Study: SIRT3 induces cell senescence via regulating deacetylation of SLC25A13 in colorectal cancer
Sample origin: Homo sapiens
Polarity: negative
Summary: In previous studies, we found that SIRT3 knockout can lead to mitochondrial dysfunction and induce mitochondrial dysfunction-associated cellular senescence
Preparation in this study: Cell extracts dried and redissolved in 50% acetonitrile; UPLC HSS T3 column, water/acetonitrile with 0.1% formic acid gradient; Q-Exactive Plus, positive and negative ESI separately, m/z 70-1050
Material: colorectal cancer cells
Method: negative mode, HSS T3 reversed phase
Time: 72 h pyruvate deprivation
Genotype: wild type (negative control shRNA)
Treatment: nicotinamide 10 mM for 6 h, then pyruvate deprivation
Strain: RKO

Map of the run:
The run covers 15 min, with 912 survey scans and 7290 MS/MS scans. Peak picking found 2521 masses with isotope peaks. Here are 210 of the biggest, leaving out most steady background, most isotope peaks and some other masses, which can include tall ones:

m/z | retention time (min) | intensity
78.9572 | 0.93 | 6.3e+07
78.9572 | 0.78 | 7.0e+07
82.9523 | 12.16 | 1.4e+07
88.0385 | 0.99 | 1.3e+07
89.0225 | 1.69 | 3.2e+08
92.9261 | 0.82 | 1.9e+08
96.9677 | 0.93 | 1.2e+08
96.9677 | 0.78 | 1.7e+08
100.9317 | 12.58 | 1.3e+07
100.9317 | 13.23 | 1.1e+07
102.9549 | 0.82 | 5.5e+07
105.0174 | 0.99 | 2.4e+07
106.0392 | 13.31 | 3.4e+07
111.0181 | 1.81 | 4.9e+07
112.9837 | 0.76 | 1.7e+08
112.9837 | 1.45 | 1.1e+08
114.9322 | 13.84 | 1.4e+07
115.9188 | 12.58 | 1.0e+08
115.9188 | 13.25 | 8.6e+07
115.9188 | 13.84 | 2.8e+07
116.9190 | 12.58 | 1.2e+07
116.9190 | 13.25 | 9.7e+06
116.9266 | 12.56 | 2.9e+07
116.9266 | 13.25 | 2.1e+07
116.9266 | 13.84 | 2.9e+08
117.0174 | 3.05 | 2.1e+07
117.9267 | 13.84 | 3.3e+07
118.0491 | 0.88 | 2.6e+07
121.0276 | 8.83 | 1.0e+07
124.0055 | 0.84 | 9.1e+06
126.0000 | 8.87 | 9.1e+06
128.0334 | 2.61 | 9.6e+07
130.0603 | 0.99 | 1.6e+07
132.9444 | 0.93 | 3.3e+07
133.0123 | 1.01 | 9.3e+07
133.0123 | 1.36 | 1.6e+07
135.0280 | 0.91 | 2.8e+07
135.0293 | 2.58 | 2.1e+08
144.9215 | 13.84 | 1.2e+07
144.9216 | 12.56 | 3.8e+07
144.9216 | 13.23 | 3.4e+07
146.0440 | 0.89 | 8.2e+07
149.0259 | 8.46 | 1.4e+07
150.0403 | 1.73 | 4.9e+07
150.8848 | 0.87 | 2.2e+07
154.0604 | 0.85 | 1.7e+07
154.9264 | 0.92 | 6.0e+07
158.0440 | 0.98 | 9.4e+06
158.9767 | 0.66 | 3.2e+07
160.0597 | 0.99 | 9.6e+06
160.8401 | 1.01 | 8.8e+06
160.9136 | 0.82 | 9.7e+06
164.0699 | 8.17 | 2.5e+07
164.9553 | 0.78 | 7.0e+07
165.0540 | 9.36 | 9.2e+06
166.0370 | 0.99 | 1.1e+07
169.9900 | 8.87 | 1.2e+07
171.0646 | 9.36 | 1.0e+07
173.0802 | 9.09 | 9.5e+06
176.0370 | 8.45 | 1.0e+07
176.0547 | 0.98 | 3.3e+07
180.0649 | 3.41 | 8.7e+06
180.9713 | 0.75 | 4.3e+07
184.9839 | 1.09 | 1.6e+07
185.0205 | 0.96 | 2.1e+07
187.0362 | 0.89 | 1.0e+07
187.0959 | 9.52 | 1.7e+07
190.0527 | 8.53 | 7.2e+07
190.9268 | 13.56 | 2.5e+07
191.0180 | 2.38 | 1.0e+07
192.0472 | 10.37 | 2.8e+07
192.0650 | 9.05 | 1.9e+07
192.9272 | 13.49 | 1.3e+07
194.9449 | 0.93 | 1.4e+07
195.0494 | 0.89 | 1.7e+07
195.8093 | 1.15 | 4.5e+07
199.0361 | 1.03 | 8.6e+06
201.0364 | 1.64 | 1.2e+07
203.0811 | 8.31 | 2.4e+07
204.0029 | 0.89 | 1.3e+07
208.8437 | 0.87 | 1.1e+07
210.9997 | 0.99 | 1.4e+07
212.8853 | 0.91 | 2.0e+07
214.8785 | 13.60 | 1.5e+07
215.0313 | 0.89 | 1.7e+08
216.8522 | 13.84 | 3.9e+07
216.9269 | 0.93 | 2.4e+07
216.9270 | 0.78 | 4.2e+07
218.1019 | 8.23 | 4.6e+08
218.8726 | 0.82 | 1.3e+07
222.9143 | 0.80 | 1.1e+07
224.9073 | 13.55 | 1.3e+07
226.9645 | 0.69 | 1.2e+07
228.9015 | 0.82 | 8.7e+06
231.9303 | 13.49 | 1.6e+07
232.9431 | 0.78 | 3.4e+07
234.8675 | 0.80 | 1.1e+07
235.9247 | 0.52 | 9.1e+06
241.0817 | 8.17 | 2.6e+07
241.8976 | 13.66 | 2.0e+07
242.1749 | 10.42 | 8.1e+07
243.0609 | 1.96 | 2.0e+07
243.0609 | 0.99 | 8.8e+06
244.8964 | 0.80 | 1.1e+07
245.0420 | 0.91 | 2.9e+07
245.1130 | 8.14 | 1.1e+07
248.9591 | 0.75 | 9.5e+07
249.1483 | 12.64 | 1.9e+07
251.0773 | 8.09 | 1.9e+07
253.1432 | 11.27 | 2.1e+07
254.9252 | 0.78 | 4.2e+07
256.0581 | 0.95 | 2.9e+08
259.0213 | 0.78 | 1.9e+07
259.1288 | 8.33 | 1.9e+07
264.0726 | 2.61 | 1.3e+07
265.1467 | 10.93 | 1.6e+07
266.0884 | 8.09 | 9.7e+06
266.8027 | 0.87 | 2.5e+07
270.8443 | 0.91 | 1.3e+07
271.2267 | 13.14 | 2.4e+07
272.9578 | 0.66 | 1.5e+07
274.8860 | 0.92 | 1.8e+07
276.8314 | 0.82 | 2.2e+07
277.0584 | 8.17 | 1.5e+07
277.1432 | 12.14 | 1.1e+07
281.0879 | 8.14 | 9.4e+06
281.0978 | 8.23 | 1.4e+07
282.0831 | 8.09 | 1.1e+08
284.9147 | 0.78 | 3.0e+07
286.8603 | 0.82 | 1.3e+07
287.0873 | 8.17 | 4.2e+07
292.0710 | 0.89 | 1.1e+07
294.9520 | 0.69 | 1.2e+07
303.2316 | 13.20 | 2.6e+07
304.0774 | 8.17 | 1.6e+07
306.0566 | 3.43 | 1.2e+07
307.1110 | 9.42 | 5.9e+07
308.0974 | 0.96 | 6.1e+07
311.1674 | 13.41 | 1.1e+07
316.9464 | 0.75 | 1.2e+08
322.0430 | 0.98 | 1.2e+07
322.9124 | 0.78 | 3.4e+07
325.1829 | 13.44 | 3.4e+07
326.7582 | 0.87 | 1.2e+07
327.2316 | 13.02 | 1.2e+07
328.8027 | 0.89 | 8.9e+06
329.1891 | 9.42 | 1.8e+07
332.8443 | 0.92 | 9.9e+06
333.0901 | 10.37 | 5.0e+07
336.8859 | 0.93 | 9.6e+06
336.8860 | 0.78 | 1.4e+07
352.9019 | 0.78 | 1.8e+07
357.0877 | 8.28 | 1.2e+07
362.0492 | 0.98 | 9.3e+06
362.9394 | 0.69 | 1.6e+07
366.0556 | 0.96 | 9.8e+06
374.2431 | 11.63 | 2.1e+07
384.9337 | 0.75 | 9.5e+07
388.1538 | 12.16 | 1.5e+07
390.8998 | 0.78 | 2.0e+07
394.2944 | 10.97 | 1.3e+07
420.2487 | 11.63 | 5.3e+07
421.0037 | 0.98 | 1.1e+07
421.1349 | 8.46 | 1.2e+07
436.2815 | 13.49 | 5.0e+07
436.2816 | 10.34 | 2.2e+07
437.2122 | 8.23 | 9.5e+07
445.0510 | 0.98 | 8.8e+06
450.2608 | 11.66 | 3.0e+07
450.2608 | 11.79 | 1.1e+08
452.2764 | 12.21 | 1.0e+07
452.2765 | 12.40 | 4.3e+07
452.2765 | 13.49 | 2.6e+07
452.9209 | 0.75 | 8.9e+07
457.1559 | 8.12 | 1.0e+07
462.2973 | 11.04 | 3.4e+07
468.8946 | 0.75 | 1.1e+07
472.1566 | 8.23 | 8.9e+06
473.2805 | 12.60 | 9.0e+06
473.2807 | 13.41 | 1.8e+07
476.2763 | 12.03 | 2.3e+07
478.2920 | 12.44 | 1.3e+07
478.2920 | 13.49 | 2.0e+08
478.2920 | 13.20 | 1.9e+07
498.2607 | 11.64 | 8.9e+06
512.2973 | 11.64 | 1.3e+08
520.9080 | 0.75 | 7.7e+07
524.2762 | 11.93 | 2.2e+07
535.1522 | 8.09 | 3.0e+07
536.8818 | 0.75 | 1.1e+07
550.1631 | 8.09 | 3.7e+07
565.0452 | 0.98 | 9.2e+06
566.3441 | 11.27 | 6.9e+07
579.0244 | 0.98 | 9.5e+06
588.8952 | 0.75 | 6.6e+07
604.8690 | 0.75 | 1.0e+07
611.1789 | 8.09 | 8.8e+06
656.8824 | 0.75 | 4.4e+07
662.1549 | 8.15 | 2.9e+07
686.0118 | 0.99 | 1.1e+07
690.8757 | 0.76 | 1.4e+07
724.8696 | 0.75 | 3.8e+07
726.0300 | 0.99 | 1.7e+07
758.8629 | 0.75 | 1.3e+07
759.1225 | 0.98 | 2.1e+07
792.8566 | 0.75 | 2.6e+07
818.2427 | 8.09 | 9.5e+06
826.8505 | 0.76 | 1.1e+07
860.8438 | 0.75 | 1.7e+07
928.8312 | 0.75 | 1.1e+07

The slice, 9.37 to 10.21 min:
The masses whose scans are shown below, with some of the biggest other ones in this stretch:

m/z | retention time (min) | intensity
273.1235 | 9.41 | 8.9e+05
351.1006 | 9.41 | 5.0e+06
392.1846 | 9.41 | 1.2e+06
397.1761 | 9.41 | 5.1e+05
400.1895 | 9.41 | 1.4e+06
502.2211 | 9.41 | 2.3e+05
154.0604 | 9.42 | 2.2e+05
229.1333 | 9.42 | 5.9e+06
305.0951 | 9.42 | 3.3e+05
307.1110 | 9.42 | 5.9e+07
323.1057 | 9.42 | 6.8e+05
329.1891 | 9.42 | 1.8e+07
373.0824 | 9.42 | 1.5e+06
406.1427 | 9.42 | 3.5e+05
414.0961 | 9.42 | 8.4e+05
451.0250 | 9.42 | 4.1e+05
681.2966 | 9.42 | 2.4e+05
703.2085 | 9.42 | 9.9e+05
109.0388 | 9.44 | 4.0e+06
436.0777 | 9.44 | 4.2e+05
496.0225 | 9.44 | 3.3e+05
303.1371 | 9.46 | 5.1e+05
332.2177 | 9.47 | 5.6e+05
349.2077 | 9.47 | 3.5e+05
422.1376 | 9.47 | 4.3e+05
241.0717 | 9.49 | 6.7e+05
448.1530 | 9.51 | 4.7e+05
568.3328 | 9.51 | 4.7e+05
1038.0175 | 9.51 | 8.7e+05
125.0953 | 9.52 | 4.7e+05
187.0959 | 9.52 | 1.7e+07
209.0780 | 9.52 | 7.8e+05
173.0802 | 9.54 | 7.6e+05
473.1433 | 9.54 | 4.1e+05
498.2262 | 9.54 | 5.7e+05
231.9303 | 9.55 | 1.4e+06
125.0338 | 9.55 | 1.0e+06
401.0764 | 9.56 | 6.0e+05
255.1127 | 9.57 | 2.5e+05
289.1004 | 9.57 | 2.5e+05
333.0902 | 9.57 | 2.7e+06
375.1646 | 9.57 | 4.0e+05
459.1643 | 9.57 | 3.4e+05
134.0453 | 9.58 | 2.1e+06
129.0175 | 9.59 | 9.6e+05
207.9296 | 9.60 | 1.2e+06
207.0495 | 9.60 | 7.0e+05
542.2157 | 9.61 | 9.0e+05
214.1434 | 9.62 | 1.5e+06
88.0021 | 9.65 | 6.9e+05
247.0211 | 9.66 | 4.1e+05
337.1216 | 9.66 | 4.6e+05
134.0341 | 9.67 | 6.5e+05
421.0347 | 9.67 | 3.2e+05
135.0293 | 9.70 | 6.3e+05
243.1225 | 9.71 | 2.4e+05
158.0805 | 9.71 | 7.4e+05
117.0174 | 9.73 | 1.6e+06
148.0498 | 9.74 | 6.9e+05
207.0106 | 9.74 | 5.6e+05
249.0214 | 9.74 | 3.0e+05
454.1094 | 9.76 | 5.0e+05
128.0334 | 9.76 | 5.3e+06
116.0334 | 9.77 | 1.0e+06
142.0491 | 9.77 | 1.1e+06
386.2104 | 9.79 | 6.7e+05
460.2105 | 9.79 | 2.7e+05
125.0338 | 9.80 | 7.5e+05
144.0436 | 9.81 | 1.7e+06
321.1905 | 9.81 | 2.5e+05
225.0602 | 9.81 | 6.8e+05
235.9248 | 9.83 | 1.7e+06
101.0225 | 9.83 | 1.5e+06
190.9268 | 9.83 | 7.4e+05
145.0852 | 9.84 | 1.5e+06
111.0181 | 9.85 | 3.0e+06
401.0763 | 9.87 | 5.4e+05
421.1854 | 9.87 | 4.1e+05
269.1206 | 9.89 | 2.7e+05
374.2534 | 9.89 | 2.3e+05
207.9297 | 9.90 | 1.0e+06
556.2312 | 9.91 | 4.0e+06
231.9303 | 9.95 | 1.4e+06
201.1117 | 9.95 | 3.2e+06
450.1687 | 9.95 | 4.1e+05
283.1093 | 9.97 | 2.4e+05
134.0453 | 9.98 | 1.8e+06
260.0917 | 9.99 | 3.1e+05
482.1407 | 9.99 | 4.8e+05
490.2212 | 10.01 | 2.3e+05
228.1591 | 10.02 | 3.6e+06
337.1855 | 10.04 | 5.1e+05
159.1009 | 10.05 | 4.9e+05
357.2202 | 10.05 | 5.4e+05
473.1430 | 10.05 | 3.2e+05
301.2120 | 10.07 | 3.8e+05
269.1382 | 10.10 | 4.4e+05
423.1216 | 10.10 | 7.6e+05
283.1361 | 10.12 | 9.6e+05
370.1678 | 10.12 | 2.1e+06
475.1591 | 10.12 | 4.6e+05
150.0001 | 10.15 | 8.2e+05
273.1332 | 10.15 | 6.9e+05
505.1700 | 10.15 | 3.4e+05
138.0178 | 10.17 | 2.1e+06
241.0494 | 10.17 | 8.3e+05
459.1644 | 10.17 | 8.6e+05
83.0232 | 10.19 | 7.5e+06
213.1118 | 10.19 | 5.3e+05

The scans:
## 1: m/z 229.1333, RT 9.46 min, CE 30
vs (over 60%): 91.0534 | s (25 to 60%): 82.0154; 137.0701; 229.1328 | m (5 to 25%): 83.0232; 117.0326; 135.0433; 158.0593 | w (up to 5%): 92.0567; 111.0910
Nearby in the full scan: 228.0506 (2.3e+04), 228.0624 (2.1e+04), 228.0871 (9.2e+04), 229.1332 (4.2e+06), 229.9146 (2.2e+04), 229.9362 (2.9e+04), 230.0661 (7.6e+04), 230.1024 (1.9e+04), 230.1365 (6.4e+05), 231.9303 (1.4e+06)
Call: Ion formula C14H17N2O-; adduct and structure open. This scan alone may not settle the call. Much of the strong signal is not assigned to this ion.

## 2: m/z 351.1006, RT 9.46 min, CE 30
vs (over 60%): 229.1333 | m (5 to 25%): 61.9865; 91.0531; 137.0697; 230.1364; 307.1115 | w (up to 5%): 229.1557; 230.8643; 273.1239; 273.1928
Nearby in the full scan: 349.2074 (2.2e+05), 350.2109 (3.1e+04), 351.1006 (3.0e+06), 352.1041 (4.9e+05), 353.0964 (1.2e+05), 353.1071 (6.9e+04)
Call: [M-H]- of C16H20N2O5S; best candidate, uncertain: Benzylpenicilloic acid, CC1(C)SC(C(NC(=O)Cc2ccccc2)C(=O)O)NC1C(=O)O. Class: Carboxylic acids and derivatives.
Candidates for C16H20N2O5S [M-H]-, with the chance of each: Benzylpenicilloic acid, CC1(C)SC(C(NC(=O)Cc2ccccc2)C(=O)O)NC1C(=O)O, p=0.68 | CC1(C)C(C(=O)O)N2C(=O)C(NC(=O)Cc3ccccc3)C2[SH]1O, p=0.08 | none of these, p=0.24
Fragment ions: m/z 229.1333 C14H17N2O-

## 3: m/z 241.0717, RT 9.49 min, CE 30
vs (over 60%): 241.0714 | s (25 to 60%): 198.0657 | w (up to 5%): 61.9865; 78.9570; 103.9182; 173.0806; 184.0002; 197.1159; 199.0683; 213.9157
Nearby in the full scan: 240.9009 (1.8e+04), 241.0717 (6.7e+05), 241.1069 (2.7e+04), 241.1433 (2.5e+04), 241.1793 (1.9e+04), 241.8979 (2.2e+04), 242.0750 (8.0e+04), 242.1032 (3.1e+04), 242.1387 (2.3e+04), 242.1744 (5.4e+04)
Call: [M-H]- of C12H10N4O2; best candidate, uncertain: lumichrome, Cc1cc2nc3[nH]c(=O)[nH]c(=O)c3nc2cc1C.
Candidates for C12H10N4O2 [M-H]-, with the chance of each: lumichrome, Cc1cc2nc3[nH]c(=O)[nH]c(=O)c3nc2cc1C, p=0.58 | none of these, p=0.42
Fragment ions: m/z 198.0657 C11H8N3O- (loss of HNCO) | m/z 241.0714 precursor

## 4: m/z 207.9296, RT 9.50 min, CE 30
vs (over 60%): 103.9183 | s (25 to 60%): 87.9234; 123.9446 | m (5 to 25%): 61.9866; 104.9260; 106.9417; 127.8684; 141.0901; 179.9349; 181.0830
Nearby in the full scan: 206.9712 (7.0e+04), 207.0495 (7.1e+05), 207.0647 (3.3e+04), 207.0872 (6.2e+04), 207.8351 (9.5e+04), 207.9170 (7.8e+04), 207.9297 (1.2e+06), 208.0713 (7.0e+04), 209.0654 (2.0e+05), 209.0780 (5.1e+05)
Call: Likely inorganic or metal-containing ion.

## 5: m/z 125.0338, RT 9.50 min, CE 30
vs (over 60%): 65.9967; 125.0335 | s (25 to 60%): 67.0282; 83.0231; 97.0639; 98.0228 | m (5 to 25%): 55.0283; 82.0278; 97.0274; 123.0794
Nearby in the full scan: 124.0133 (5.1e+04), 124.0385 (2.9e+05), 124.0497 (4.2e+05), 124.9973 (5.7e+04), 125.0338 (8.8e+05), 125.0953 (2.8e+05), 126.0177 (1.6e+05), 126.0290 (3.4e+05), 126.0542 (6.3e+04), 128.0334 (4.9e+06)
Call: Precursor loses HCN to 98.0228, C2H2O to 83.0231, HNCO to 82.0278.

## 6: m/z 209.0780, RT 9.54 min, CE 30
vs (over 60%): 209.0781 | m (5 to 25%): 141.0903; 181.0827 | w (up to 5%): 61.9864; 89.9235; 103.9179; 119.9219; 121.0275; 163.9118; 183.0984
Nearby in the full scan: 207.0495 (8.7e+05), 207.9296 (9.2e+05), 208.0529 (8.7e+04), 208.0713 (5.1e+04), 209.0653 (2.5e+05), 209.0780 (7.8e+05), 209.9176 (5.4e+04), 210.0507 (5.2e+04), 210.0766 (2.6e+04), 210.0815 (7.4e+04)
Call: Best ion formula, uncertain: C9H14NaO4-. Another ion of the same compound would help confirm this.

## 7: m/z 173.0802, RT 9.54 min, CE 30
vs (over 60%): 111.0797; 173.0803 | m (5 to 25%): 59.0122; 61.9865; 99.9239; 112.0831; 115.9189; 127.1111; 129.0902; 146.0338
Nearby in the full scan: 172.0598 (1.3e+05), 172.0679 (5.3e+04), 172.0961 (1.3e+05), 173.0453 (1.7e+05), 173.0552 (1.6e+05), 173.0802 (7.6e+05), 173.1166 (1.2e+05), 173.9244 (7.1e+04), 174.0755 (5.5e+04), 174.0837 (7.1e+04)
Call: Ion formula C8H13O4-; adduct and structure open. Much of the strong signal is not assigned to this ion.

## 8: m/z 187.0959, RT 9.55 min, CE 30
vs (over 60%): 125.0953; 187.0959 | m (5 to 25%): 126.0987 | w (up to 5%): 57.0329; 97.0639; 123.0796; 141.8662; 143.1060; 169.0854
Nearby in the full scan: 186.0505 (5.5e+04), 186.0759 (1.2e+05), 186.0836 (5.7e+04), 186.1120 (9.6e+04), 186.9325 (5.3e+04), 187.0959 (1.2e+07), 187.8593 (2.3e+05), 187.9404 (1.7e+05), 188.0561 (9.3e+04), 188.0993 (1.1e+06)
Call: Best ion formula, uncertain: C9H15O4-. This scan alone may not settle the call. Much of the strong signal is not assigned to this ion.

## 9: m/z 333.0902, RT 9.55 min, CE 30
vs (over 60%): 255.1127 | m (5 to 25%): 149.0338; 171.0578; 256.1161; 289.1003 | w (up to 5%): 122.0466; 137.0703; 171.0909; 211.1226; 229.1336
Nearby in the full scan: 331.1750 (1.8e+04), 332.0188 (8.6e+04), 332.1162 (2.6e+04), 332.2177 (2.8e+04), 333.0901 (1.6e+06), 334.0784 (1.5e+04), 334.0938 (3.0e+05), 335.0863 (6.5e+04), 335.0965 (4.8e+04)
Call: C16H17N2O4S-; most likely C16H18N2O4S as [M-H]-. No structure assigned.
Candidates for C16H18N2O4S [M-H]-, with the chance of each: benzylpenicillenic acid, CC(C)(S)C(NC=C1N=C(Cc2ccccc2)OC1=O)C(=O)O, p=0.35 | Penicillin G, CC1(C)SC2C(NC(=O)Cc3ccccc3)C(=O)N2C1C(=O)O, p=0.19 | benzylpenillic acid, CC1(C)SC2C(C(=O)O)N=C(Cc3ccccc3)N2C1C(=O)O, p=0.06 | CC1(C)SC(C2N=C(Cc3ccccc3)OC2=O)NC1C(=O)O, p=0.04 | none of these, p=0.36
Fragment ions: m/z 149.0338 C7H5N2O2- | m/z 171.0578 C7H11N2OS- | m/z 171.0909 C11H11N2- | m/z 211.1226 C14H15N2- | m/z 255.1127 C15H15N2O2- (loss of CH2O2S) | m/z 289.1003 C15H17N2O2S- (loss of CO2)

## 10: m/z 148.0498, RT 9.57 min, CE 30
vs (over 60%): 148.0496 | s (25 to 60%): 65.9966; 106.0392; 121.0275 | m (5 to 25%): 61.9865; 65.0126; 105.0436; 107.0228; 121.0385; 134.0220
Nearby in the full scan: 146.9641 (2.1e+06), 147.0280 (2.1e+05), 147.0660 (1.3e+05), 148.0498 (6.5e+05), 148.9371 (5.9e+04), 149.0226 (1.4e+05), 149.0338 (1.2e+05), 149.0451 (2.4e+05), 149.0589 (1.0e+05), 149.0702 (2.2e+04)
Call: Precursor loses HCN to 121.0385, C2H2O to 106.0392, HNCO to 105.0436.

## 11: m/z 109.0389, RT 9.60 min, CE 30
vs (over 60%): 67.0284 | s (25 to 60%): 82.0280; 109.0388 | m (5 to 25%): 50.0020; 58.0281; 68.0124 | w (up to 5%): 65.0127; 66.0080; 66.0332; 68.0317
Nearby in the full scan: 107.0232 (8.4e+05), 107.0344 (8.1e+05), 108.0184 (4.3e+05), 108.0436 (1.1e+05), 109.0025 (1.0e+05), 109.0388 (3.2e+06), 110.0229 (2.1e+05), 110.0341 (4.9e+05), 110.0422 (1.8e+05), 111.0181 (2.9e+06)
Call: Precursor loses HCN to 82.0280, C2H2O to 67.0284.

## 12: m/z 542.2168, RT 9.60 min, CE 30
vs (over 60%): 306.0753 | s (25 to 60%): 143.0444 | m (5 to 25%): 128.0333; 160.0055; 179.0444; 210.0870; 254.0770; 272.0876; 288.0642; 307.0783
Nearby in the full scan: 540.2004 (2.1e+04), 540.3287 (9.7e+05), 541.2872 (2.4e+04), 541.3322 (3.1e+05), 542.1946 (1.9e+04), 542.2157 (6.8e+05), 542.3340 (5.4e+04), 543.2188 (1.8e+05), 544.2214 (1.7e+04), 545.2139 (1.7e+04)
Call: Best ion formula, uncertain: C24H36N3O9S-. Class: Carboxylic acids and derivatives.
Fragment ions: m/z 143.0444 C5H7N2O3- | m/z 160.0055 C5H6NO3S- | m/z 179.0444 C8H7N2O3- | m/z 210.0870 C9H12N3O3- | m/z 254.0770 C10H12N3O5- | m/z 272.0876 C10H14N3O6- | m/z 306.0753 C10H16N3O6S-

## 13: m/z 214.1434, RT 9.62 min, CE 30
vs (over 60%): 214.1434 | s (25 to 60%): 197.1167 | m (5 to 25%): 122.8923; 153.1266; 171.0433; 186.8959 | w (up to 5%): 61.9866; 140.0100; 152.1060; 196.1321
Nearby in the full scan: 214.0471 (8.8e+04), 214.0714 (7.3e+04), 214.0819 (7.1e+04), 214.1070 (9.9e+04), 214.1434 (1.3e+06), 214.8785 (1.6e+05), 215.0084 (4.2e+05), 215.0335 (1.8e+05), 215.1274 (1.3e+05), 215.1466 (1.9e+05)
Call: C11H20NO3-; most likely C11H21NO3 as [M-H]-. No structure assigned.
Fragment ions: m/z 153.1266 C10H17O- (loss of CH3NO2) | m/z 196.1321 C11H18NO2- (loss of H2O) | m/z 197.1167 C11H17O3- (loss of NH3) | m/z 214.1434 precursor

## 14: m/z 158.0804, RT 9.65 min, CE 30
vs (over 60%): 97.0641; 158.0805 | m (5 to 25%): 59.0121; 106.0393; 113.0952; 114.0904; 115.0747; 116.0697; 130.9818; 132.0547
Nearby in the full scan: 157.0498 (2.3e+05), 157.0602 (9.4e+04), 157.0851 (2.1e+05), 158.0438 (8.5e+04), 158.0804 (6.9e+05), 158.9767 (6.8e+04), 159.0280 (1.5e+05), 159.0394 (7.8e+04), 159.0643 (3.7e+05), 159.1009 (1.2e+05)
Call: Precursor loses C2H2O to 116.0697, HNCO to 115.0747, CO2 to 114.0904.

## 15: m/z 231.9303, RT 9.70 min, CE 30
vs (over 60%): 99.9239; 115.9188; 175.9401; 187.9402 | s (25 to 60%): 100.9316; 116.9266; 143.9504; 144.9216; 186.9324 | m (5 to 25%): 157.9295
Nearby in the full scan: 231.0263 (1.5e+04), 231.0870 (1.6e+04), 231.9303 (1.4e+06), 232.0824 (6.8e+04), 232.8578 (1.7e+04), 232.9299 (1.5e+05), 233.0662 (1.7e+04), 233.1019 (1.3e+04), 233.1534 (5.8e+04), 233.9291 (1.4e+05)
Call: Likely inorganic or metal-containing ion.

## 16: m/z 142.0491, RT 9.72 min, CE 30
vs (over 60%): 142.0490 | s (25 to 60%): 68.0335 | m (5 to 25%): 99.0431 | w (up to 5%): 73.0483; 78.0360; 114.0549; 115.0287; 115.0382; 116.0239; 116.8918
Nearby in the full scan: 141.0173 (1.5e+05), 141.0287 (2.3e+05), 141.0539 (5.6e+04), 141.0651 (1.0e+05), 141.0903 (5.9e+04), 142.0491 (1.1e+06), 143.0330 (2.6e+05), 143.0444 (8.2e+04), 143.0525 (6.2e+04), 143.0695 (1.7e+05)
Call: Precursor loses HNCO to 99.0431.

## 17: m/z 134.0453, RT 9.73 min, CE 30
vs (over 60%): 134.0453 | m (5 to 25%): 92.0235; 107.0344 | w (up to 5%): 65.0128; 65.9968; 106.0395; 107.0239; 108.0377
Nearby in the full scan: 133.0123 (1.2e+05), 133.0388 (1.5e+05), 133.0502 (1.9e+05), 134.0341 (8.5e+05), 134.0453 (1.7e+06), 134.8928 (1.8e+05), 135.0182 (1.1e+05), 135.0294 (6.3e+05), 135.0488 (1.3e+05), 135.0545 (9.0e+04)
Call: Ion formula C4H8NO4-; adduct and structure open. May be an in-source fragment.

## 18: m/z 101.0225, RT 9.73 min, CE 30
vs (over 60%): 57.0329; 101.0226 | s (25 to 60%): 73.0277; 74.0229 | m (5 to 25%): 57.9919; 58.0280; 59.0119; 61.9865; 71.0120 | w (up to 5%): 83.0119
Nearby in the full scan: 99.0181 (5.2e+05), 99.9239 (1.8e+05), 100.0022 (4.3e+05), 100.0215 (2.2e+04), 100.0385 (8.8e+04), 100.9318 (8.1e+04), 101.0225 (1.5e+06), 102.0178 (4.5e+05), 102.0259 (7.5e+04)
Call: Precursor loses CO to 73.0277, C2H2O to 59.0119, CO2 to 57.0329.

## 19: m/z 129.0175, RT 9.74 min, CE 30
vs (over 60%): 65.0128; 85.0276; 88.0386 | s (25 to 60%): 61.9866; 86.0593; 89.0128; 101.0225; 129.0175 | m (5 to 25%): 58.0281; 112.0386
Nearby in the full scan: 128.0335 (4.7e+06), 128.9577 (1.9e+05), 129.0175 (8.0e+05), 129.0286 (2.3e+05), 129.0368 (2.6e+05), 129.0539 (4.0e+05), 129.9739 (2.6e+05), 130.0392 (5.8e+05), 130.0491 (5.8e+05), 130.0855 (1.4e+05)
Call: Precursor loses CO to 101.0225, CO2 to 85.0276. The spectrum may be mixed.

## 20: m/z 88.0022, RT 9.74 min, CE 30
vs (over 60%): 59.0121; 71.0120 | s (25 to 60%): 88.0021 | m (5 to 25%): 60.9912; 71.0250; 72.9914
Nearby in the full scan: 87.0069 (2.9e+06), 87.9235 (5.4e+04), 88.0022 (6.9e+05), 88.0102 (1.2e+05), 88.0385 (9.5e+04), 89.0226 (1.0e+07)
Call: Precursor loses HCN to 60.9912.

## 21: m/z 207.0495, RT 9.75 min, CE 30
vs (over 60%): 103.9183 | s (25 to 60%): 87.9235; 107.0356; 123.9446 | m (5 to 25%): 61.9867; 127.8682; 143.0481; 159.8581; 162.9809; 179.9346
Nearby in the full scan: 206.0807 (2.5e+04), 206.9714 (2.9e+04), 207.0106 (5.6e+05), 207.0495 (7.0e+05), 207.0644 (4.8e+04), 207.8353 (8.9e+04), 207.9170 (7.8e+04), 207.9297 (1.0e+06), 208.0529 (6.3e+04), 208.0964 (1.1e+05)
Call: Likely inorganic or metal-containing ion. The spectrum may be mixed.

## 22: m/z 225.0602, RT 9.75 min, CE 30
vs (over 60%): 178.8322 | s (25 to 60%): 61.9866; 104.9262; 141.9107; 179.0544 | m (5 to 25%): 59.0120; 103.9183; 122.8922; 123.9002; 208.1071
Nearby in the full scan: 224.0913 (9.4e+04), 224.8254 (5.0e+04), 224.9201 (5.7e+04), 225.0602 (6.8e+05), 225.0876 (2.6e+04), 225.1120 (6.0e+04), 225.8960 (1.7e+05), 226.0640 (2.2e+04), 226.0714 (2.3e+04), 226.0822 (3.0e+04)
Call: Likely inorganic or metal-containing ion.

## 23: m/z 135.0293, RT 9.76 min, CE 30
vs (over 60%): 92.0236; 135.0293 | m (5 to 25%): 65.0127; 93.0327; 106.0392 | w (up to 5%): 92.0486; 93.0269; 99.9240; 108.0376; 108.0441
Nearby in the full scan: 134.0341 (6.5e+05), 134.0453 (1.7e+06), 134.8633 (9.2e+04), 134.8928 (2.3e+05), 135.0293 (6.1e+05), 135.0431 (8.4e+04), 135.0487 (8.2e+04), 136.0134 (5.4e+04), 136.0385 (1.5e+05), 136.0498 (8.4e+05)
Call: Best ion formula, uncertain: C4H7O5-. May be an in-source fragment. The spectrum may be mixed.

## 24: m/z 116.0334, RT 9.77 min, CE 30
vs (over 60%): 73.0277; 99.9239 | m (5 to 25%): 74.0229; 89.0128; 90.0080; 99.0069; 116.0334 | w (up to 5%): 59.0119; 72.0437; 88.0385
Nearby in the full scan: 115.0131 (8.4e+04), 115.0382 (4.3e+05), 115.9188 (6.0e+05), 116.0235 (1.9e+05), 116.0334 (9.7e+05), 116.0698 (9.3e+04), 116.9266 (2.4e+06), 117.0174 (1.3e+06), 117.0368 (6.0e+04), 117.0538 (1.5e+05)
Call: Precursor loses NH3 to 99.0069, HNCO to 73.0277.

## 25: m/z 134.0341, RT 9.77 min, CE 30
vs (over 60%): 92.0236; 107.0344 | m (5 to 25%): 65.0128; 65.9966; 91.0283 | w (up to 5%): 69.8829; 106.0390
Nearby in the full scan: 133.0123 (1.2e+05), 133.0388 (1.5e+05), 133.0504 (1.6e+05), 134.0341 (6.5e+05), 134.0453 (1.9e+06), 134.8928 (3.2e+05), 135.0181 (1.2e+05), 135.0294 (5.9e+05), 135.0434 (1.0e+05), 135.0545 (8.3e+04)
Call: Precursor loses C2H2O to 92.0236. The spectrum may be mixed.

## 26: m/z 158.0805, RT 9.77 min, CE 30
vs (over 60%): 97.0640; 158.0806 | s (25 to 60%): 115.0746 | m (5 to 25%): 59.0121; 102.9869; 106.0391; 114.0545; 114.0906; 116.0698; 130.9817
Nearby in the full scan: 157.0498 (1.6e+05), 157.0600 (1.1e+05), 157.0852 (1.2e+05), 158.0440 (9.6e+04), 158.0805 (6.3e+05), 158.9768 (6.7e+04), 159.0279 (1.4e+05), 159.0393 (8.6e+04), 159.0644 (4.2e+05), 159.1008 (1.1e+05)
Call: Precursor loses C2H2O to 116.0698, HNCO to 115.0746, CO2 to 114.0906.

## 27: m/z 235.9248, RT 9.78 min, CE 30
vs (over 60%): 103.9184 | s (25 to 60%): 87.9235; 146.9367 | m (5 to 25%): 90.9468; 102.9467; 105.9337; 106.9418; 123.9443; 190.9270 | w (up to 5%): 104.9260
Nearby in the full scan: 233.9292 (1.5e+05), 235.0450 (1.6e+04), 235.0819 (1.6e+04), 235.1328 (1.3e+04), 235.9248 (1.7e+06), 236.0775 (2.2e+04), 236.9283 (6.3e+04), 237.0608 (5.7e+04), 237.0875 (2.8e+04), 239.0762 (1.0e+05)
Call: Likely inorganic or metal-containing ion.

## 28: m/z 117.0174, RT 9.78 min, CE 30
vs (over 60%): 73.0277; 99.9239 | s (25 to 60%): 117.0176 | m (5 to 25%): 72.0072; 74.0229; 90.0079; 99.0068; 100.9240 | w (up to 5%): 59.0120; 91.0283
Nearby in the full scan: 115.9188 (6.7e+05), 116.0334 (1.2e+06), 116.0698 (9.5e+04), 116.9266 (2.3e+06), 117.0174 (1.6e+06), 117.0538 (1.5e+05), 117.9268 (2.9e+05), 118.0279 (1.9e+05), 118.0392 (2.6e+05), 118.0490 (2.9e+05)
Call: Likely inorganic or metal-containing ion. This scan alone may not settle the call. The spectrum may be mixed.

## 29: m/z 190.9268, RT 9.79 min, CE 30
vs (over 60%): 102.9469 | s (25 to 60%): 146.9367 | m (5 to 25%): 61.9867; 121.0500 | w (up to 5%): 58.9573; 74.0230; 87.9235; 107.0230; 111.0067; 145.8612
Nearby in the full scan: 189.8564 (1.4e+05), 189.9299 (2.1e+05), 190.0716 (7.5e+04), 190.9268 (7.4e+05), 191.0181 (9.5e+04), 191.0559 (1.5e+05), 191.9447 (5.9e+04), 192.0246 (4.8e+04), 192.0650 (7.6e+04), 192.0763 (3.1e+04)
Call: Likely inorganic or metal-containing ion.

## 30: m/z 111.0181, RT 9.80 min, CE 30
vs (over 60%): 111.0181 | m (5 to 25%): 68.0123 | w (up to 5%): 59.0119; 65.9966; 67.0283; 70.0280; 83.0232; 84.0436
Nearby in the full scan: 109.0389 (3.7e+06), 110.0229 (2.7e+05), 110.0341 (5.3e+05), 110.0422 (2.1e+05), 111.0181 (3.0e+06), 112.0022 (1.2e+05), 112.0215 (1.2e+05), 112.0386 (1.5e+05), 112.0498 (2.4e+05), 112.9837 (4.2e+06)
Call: Precursor loses HNCO to 68.0123, CO2 to 67.0283, CH3NO to 65.9966.

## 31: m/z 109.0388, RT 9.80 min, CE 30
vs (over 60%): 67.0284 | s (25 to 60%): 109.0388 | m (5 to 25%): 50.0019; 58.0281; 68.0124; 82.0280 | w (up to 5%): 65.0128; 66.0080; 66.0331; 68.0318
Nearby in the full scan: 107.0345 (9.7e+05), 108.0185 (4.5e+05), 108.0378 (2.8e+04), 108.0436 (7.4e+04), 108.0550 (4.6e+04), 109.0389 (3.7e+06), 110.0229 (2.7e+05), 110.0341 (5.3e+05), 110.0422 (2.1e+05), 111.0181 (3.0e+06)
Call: Precursor loses HCN to 82.0280, C2H2O to 67.0284.

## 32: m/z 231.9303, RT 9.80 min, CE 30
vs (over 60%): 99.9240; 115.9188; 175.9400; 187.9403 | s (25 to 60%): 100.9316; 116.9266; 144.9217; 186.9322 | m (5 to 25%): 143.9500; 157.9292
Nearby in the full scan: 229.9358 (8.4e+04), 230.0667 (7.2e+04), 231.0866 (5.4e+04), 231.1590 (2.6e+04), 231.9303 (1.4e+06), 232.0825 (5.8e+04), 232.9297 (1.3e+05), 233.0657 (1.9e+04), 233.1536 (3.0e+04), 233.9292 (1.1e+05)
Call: Likely inorganic or metal-containing ion.

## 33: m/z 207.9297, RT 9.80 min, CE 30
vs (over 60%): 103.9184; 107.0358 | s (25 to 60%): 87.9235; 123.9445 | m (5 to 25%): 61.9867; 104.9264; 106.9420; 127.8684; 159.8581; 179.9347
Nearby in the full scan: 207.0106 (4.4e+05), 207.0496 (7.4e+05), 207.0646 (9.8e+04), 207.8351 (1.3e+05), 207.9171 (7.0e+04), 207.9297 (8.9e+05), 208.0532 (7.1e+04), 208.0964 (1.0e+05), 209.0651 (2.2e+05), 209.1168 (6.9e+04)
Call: Likely inorganic or metal-containing ion.

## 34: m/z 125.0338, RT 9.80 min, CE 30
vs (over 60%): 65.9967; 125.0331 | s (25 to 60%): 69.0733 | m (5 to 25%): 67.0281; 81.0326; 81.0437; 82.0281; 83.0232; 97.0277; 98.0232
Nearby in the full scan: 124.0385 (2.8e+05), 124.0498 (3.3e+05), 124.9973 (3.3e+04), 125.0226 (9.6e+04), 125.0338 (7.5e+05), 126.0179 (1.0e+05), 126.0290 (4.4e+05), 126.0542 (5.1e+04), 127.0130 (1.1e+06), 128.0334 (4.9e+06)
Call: Precursor loses HCN to 98.0232, C2H2O to 83.0232, HNCO to 82.0281, CO2 to 81.0437.

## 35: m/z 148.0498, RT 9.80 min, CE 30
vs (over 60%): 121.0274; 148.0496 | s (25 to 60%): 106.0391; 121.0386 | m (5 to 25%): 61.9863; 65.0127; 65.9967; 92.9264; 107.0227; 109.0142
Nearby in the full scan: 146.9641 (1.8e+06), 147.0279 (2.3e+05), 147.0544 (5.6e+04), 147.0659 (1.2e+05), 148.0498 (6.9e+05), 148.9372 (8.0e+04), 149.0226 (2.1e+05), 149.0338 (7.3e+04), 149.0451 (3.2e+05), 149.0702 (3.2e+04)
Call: Precursor loses HCN to 121.0386, C2H2O to 106.0391.

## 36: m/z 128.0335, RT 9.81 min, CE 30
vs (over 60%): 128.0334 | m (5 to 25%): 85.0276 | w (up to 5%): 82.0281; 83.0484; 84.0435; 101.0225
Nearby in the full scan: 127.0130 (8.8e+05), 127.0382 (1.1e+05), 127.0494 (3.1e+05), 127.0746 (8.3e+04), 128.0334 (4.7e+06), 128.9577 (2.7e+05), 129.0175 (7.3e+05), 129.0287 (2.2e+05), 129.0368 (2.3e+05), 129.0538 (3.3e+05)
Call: Precursor loses HCN to 101.0225, HNCO to 85.0276, CO2 to 84.0435, CH2O2 to 82.0281.

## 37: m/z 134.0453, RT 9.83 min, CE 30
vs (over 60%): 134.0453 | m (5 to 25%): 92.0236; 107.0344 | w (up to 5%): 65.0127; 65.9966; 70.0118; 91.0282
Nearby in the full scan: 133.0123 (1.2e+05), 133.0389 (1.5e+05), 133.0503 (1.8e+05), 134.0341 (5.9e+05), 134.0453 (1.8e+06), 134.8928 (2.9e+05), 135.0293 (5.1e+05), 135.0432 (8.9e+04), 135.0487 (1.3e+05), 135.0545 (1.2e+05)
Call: Ion formula C4H8NO4-; adduct and structure open. May be an in-source fragment.

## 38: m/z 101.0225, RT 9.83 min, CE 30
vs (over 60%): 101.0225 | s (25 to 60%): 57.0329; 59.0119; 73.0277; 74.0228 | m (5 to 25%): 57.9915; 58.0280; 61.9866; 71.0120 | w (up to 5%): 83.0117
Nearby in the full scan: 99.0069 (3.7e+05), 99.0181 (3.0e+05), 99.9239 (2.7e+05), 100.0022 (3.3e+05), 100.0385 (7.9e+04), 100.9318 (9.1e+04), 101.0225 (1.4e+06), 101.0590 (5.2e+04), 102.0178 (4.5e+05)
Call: Precursor loses CO to 73.0277, CH2O to 71.0120, C2H2O to 59.0119, CO2 to 57.0329.

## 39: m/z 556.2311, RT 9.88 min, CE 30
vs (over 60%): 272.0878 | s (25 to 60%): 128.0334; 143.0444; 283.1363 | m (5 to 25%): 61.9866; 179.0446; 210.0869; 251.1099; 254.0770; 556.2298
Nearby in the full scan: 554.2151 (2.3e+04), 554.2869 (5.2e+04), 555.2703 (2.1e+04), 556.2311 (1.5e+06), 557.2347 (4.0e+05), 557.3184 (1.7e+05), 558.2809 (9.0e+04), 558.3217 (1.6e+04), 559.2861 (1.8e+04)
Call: Ion formula C25H38N3O9S-; adduct and structure open. Class: Carboxylic acids and derivatives.
Fragment ions: m/z 143.0444 C5H7N2O3- | m/z 179.0446 C8H7N2O3- | m/z 210.0869 C9H12N3O3- | m/z 251.1099 C14H19O2S- | m/z 254.0770 C10H12N3O5- | m/z 272.0878 C10H14N3O6- | m/z 283.1363 C15H23O3S- | m/z 556.2298 precursor

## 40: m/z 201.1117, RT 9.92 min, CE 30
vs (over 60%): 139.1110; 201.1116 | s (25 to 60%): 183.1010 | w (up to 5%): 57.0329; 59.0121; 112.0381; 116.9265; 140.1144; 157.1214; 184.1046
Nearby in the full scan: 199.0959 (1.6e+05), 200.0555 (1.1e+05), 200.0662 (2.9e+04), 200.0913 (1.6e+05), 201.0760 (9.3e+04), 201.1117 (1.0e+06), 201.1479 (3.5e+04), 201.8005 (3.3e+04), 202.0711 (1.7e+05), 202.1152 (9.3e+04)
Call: Neutral formula C10H18O4 ([M-H]-); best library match Sebacic acid, SMILES C(=O)(O)CCCCCCCCC(=O)O. Shorthand FA 10:1;O2.
Fragment ions: m/z 139.1110 C9H15O- (loss of CH2O3) | m/z 157.1214 C9H17O2- (loss of CO2) | m/z 183.1010 C10H15O3- (loss of H2O) | m/z 201.1116 precursor

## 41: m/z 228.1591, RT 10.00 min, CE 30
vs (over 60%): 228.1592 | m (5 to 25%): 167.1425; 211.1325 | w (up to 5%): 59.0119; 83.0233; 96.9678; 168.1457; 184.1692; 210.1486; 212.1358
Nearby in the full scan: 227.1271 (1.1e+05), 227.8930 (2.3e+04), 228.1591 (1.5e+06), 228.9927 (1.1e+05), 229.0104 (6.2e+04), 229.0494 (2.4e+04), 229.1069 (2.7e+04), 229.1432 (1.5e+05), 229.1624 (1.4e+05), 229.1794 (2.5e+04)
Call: C12H22NO3-; most likely C12H23NO3 as [M-H]-. No structure assigned. Class: Fatty Acyls.
Candidates for C12H23NO3 [M-H]-, with the chance of each: 12-amino-12-oxododecanoic acid, NC(=O)CCCCCCCCCCC(=O)O (in silico), p=0.12 | none of these, p=0.88
Fragment ions: m/z 167.1425 C11H19O- (loss of CH3NO2) | m/z 184.1692 C11H22NO- (loss of CO2) | m/z 210.1486 C12H20NO2- (loss of H2O) | m/z 211.1325 C12H19O3- (loss of NH3) | m/z 228.1592 precursor

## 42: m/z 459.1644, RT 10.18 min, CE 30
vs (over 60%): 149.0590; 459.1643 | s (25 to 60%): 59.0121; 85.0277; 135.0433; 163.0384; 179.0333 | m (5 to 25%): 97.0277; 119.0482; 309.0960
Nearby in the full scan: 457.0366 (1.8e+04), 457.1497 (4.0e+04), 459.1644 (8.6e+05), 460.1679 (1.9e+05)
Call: Candidate ion formulas, none certain: C23H25F2N4O2S-, score 0.36.

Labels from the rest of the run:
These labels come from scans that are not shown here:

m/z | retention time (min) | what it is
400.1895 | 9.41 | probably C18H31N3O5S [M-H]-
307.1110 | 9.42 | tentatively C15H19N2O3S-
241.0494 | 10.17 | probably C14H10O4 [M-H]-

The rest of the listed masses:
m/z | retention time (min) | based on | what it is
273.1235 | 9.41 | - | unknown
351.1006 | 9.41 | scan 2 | tentatively Benzylpenicilloic acid, C16H20N2O5S [M-H]-
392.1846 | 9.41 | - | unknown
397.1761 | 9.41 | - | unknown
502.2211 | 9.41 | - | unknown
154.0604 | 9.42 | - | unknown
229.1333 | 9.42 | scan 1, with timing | C14H17N2O-, probably an in-source fragment of the molecule that gives 351.1006 (tentatively Benzylpenicilloic acid)
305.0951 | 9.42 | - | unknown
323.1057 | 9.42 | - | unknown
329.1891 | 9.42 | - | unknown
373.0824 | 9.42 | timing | probably [M+Na-2H]- of the molecule that gives 351.1006 (tentatively Benzylpenicilloic acid)
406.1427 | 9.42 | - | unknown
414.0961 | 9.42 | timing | probably [M+NO3]- of the molecule that gives 351.1006 (tentatively Benzylpenicilloic acid)
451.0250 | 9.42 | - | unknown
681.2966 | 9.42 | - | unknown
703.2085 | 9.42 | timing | probably [2M-H]- of the molecule that gives 351.1006 (tentatively Benzylpenicilloic acid)
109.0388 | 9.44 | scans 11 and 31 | unknown
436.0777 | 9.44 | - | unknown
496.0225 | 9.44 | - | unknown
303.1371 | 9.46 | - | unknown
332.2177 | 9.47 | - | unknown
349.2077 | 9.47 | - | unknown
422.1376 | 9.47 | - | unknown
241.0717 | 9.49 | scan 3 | tentatively lumichrome, C12H10N4O2 [M-H]-
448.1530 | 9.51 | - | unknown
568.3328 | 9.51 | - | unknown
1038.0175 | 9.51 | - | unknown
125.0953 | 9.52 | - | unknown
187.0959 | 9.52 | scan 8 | tentatively C9H15O4- (the spectrum may be mixed)
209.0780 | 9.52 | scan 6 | tentatively C9H14NaO4-
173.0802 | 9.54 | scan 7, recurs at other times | probably C8H13O4- (the spectrum may be mixed) (perhaps background, or a peak's tail)
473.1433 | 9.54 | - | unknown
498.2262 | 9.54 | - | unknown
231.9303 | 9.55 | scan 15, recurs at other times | probably an inorganic or metal-containing ion (perhaps background, or a peak's tail)
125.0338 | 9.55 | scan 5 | unknown
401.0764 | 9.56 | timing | probably [M-H+HCOONa]- of the molecule that gives 333.0902 (C16H18N2O4S)
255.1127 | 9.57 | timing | probably an in-source fragment of the molecule that gives 333.0902 (C16H18N2O4S)
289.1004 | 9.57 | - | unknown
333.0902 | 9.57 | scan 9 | probably C16H18N2O4S [M-H]-
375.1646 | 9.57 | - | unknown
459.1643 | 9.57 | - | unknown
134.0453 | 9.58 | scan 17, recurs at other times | probably C4H8NO4- (perhaps background, or a peak's tail)
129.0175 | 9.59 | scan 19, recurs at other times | unknown (perhaps background, or a peak's tail)
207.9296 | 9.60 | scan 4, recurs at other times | probably an inorganic or metal-containing ion (perhaps background, or a peak's tail)
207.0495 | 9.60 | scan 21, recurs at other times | probably an inorganic or metal-containing ion (perhaps background, or a peak's tail)
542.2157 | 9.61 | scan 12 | tentatively C24H36N3O9S-
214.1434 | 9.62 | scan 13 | probably C11H21NO3 [M-H]-
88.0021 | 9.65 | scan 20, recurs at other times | unknown (perhaps background, or a peak's tail)
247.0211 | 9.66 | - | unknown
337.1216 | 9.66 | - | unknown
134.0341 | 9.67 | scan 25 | unknown
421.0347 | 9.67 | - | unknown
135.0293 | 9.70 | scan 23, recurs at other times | tentatively C4H7O5- (the spectrum may be mixed) (perhaps background, or a peak's tail)
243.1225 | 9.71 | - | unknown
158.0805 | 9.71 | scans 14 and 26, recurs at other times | unknown (perhaps background, or a peak's tail)
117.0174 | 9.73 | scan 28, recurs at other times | probably an inorganic or metal-containing ion (perhaps background, or a peak's tail)
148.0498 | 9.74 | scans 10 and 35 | unknown
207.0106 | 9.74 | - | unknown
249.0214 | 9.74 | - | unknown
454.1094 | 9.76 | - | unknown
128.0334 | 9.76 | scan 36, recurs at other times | unknown (perhaps background, or a peak's tail)
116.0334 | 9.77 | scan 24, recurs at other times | unknown (perhaps background, or a peak's tail)
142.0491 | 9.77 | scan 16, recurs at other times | unknown (perhaps background, or a peak's tail)
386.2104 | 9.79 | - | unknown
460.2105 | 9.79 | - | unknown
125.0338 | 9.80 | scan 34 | unknown
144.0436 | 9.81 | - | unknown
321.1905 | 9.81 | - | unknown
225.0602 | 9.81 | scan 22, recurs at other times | probably an inorganic or metal-containing ion (perhaps background, or a peak's tail)
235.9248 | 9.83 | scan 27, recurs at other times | probably an inorganic or metal-containing ion (perhaps background, or a peak's tail)
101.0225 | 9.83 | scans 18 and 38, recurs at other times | unknown (perhaps background, or a peak's tail)
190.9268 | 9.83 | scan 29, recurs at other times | probably an inorganic or metal-containing ion (perhaps background, or a peak's tail)
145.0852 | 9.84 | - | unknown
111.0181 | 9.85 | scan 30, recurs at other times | unknown (perhaps background, or a peak's tail)
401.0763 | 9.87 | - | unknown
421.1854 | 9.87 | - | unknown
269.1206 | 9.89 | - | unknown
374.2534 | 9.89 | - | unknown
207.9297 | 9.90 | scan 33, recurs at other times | probably an inorganic or metal-containing ion (perhaps background, or a peak's tail)
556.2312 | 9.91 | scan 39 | C25H38N3O9S-
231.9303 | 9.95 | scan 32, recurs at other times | probably an inorganic or metal-containing ion (perhaps background, or a peak's tail)
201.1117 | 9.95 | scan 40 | putatively Sebacic acid, C10H18O4 [M-H]-
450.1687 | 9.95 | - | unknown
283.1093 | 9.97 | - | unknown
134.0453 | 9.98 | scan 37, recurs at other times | probably C4H8NO4- (perhaps background, or a peak's tail)
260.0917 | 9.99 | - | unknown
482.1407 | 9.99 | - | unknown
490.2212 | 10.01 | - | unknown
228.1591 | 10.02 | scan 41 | probably C12H23NO3 [M-H]-
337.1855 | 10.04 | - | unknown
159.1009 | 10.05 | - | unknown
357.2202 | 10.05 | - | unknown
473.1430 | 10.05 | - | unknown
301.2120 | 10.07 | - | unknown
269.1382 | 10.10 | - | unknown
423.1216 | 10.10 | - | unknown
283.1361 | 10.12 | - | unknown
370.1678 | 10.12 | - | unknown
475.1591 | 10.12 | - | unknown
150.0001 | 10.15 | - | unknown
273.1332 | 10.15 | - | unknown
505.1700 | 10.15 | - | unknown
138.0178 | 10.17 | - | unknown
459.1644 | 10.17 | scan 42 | unknown
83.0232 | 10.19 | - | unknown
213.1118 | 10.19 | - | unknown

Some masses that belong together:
- At 9.41 min, 5 masses probably come from one molecule, tentatively Benzylpenicilloic acid (C16H20N2O5S): 351.1006 [M-H]-, 414.0961 [M+NO3]-, 373.0824 [M+Na-2H]-, 703.2085 [2M-H]- and 229.1333 fragment.
- At 9.57 min, 3 masses probably come from one molecule, C16H18N2O4S: 333.0902 [M-H]-, 401.0764 [M-H+HCOONa]- and 255.1127 fragment.